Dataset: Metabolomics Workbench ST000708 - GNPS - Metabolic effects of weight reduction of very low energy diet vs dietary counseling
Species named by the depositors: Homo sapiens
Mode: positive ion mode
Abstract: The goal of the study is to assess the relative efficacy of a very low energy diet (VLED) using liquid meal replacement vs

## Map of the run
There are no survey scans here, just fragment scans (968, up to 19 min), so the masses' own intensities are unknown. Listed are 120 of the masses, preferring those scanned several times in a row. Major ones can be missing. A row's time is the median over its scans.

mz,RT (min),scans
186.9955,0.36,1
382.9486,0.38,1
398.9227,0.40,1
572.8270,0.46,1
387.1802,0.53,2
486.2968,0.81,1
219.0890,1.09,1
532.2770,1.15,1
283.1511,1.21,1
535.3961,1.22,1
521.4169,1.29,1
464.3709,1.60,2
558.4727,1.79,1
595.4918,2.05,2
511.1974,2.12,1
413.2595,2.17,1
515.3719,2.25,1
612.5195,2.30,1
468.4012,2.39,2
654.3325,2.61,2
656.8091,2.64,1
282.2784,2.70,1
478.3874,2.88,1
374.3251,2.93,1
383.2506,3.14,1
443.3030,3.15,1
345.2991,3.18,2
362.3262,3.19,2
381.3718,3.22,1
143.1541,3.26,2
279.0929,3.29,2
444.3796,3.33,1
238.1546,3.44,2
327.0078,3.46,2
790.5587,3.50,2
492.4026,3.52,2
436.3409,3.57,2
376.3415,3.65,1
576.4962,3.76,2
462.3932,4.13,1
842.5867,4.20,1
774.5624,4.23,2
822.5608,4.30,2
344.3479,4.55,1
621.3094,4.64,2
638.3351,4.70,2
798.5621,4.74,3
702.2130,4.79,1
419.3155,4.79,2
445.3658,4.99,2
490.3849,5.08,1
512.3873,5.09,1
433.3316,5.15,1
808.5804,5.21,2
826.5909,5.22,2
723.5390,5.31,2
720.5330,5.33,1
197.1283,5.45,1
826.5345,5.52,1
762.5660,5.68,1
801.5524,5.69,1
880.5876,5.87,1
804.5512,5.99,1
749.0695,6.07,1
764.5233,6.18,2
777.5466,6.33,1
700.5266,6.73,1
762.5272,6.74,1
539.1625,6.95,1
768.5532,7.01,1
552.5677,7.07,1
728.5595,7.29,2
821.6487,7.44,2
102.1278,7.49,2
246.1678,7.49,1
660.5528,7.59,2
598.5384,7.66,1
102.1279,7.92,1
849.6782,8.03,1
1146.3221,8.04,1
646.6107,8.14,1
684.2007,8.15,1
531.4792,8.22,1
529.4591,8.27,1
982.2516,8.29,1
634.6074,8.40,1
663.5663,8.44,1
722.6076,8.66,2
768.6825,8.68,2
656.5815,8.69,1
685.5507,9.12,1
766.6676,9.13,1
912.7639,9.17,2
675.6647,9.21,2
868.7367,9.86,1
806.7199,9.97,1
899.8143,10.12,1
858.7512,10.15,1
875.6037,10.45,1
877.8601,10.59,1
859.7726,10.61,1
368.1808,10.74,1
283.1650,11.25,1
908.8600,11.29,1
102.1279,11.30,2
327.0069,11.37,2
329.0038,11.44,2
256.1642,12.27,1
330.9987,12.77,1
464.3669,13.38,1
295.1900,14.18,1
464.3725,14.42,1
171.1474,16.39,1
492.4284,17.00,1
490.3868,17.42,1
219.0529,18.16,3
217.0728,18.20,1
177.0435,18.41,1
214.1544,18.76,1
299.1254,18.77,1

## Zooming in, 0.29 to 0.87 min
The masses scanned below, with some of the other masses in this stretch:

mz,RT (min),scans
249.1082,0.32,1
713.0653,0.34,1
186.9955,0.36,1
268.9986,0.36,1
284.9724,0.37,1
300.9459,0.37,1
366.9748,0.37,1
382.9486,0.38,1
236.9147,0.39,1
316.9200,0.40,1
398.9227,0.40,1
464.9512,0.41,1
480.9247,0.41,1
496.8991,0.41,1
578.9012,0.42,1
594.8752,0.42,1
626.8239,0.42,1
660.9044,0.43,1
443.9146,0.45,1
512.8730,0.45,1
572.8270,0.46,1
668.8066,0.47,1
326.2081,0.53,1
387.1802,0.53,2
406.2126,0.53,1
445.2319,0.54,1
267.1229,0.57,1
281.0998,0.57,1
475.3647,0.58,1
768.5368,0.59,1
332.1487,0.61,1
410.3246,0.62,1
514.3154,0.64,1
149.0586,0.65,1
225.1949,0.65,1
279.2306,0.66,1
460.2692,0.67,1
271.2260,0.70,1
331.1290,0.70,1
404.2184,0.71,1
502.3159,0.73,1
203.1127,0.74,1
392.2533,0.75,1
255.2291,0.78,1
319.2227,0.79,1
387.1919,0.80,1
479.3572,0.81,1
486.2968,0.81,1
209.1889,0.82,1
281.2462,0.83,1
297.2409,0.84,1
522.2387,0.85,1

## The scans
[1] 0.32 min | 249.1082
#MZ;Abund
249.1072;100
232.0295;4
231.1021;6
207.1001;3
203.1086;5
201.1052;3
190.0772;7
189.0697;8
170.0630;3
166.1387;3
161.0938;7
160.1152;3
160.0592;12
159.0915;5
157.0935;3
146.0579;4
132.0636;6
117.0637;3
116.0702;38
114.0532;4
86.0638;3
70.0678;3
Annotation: By mass alone: 116.0702 C5H10NO2+.

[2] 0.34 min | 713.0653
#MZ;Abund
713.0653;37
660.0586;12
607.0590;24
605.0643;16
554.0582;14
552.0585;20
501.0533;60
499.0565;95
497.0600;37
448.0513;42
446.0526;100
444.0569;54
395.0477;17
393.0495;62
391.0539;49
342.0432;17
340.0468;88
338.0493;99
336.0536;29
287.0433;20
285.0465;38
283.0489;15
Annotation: Ranked ion formulas (unconfirmed): C18H26N4O24P+, score 0.16.

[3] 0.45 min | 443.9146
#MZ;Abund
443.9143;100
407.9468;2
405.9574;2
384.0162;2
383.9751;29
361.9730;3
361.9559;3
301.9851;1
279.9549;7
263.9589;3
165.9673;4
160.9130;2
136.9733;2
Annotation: Likely inorganic or metal-containing ion.

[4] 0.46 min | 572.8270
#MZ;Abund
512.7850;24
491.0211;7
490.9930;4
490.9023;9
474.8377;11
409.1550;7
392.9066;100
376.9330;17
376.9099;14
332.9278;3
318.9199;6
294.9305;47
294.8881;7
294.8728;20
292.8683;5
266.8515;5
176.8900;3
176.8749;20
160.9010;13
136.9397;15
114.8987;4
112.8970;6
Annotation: Likely inorganic or metal-containing ion.

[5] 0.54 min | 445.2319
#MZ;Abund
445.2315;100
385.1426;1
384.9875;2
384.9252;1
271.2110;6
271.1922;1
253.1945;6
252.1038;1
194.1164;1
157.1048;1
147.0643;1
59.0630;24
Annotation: The ion is C24H33N2O6+. Another ion of the same compound would help confirm this.

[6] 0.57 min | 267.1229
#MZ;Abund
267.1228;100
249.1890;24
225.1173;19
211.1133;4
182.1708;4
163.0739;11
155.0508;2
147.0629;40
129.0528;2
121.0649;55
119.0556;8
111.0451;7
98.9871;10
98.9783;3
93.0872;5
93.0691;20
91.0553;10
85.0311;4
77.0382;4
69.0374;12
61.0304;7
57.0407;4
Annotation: Tentative composition C14H19O5+. A better scan would help confirm this.

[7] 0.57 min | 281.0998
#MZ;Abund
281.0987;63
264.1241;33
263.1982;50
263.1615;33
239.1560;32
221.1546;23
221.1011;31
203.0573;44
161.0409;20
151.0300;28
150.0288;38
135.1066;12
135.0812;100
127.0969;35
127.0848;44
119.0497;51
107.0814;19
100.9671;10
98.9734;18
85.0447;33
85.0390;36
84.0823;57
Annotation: By mass alone: 150.0288 C6H4N3O2+, 127.0969 C5H11N4+, 107.0814 C3H11N2O2+, 85.0390 C3H5N2O+.

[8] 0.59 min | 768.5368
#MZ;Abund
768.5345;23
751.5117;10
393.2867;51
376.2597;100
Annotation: Ion C42H70N7O6+, likely [2M+NH4]+ of C21H33N3O3; structure open. Another ion of the same compound would help confirm this.
Assigned peaks: 376.2597: C21H34N3O3+; 751.5117: C42H67N6O6+ (loss of NH3); 768.5345: C42H70N7O6+ precursor

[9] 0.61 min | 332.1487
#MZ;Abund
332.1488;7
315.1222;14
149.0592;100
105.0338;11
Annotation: [M+NH4]+ of C18H18O5, probably Diethylene glycol dibenzoate, O=C(OCCOCCOC(=O)c1ccccc1)c1ccccc1. Likely class: Benzene and substituted derivatives.
Assigned peaks: 105.0338: C7H5O+ benzoyl; 149.0592: C9H9O2+ (piece *CCOC(=O)c1ccccc1); 315.1222: C18H19O5+ (loss of NH3); 332.1488: C18H22NO5+ precursor
Candidates for C18H18O5 [M+NH4]+, with the chance of each: Diethylene glycol dibenzoate, O=C(OCCOCCOC(=O)c1ccccc1)c1ccccc1 0.87; other 0.13

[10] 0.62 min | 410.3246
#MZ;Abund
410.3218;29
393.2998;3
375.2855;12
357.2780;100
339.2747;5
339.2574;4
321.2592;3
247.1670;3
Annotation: Ranked ion formulas (unconfirmed): C24H44NO4+, score 0.42.

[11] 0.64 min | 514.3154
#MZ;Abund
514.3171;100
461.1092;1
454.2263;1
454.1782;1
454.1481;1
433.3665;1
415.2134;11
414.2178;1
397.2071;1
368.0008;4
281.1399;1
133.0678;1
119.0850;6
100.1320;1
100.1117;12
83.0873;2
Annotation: By mass alone: 119.0850 C9H11+, 100.1117 C6H14N+. Ranked ion formulas (unconfirmed): C30H44NO6+, score 0.44.

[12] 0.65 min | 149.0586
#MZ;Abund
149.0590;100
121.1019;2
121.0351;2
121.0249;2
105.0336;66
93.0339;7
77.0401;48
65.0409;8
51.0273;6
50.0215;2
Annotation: Tentative composition C9H9O2+. Possibly formed in the source.
Assigned peaks: 93.0339: C6H5O+ (loss of C3H4O); 105.0336: C7H5O+ (loss of C2H4O); 149.0590: C9H9O2+ precursor

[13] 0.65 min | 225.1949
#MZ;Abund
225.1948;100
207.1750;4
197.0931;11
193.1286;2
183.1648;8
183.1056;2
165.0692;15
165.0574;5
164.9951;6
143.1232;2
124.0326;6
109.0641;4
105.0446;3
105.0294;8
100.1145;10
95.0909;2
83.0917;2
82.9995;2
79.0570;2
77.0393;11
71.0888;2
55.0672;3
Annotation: Tentative composition C13H25N2O+.

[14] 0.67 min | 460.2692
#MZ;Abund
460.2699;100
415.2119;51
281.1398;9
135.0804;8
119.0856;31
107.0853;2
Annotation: Tentative composition C26H38NO6+.
Assigned peaks: 119.0856: C9H11+; 135.0804: C9H11O+; 281.1398: C18H19NO2+•; 415.2119: C24H31O6+ (loss of C2H7N); 460.2699: C26H38NO6+ precursor

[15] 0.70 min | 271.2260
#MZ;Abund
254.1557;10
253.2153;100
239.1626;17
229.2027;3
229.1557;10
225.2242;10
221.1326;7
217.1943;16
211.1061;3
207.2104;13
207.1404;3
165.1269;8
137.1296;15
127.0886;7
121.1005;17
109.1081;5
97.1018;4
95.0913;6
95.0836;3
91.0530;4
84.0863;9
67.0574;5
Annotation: Ion C16H31O3+, likely [M+H]+ of C16H30O3; structure open.
Assigned peaks: 97.1018: C7H13+ (loss of C9H18O3); 121.1005: C9H13+; 207.2104: C15H27+ (loss of CH2O2 + H2O); 217.1943: C16H25+ (loss of 3 H2O); 253.2153: C16H29O2+ (loss of H2O)
Candidates for C16H30O3 [M+H]+, with the chance of each: 5-Oxohexadecanoic acid, CCCCCCCCCCCC(=O)CCCC(=O)O 0.07; 8-Oxohexadecanoic acid, CCCCCCCCC(=O)CCCCCCC(=O)O 0.03; other 0.90

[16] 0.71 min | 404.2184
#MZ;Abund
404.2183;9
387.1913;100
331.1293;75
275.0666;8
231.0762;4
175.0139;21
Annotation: Likely metal adduct ion.

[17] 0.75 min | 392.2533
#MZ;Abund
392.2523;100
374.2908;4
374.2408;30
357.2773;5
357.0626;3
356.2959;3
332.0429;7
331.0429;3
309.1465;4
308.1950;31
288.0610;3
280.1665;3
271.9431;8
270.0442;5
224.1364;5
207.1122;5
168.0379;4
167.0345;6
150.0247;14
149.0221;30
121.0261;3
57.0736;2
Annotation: Ion C21H34N3O4+, likely [M+H]+ of C21H33N3O4; structure open. A better scan would help confirm this.
Assigned peaks: 207.1122: C11H15N2O2+ (loss of C10H19NO2); 308.1950: C16H26N3O3+ (loss of C5H8O); 374.2408: C21H32N3O3+ (loss of H2O); 392.2523: C21H34N3O4+ precursor
Candidates for C21H33N3O4 [M+H]+, with the chance of each: CC(C)(C)C(=O)Nc1cc(NC(=O)C(C)(C)C)c(O)c(NC(=O)C(C)(C)C)c1 (in silico) 0.14; other 0.86

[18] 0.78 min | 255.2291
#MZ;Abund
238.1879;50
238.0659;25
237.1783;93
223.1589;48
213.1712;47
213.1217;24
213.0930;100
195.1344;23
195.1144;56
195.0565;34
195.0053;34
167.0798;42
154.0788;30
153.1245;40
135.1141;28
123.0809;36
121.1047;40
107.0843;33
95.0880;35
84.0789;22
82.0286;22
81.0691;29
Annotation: No confident match or formula.

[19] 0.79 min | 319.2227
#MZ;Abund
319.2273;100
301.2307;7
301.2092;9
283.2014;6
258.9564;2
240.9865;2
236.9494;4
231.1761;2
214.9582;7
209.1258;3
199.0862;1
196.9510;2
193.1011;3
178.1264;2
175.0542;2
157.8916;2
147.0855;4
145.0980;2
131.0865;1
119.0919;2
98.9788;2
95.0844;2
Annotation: Mass differences fit 2 H2O to 283.2014.

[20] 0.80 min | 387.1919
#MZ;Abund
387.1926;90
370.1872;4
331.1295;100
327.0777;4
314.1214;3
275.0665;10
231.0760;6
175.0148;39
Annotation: Tentative composition C21H27N2O5+. A better scan would help confirm this.
Assigned peaks: 231.0760: C12H11N2O3+ (loss of C9H16O2); 275.0665: C13H11N2O5+ (loss of C8H16); 331.1295: C17H19N2O5+ (loss of C4H8); 387.1926: C21H27N2O5+ precursor

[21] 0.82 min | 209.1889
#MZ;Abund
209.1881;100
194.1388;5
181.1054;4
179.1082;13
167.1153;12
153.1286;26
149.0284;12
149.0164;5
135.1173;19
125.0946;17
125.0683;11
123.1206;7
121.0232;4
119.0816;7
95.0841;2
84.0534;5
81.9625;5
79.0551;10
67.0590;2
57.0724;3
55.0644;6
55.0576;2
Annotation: Tentative composition C14H25O+.

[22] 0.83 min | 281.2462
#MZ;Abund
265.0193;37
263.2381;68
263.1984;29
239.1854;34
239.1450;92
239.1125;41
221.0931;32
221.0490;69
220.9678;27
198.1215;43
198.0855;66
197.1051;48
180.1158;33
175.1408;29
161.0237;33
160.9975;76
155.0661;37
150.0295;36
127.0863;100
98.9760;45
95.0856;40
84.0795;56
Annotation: By mass alone: 95.0856 C7H11+.

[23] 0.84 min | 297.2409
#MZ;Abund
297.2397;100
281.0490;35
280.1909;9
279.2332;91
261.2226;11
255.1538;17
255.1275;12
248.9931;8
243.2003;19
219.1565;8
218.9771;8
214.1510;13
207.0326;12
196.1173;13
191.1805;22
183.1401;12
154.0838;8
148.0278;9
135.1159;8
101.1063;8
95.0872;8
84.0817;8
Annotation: By mass alone: 135.1159 C10H15+.

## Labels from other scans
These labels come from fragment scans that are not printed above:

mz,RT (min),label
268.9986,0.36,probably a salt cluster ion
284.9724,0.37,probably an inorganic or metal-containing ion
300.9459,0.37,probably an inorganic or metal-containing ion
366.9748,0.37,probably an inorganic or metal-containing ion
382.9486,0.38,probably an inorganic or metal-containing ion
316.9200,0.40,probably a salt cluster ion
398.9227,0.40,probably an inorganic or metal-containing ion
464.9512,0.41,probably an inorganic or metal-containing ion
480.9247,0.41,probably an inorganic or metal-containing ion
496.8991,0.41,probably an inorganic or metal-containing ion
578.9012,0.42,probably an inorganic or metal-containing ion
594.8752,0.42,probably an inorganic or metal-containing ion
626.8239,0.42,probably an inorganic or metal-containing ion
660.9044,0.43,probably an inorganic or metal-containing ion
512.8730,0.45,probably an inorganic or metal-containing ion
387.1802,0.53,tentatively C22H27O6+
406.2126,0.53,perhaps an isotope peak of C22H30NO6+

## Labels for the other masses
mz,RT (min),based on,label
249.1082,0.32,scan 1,unlabelled
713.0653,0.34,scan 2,unlabelled
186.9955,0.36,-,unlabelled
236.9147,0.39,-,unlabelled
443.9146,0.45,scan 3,probably an inorganic or metal-containing ion
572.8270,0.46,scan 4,probably an inorganic or metal-containing ion
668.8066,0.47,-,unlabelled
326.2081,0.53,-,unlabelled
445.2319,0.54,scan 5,probably C24H33N2O6+
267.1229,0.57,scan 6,tentatively C14H19O5+
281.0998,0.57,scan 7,unlabelled
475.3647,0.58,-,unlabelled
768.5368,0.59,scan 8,probably C21H33N3O3 [2M+NH4]+
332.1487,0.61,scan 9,"likely Diethylene glycol dibenzoate, C18H18O5 [M+NH4]+, usually a lab contaminant"
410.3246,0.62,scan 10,unlabelled
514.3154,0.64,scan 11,unlabelled
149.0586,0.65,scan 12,tentatively C9H9O2+
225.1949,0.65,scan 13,tentatively C13H25N2O+
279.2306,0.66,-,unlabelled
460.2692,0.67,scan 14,tentatively C26H38NO6+
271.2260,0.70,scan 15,probably C16H30O3 [M+H]+
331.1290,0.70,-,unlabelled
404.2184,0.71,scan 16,probably a metal adduct ion
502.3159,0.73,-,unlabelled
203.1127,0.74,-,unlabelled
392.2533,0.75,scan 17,probably C21H33N3O4 [M+H]+
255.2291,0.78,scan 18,unlabelled
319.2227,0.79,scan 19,unlabelled
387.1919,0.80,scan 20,tentatively C21H27N2O5+
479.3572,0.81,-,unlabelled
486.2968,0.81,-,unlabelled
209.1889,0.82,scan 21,tentatively C14H25O+
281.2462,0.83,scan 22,unlabelled
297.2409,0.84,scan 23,unlabelled
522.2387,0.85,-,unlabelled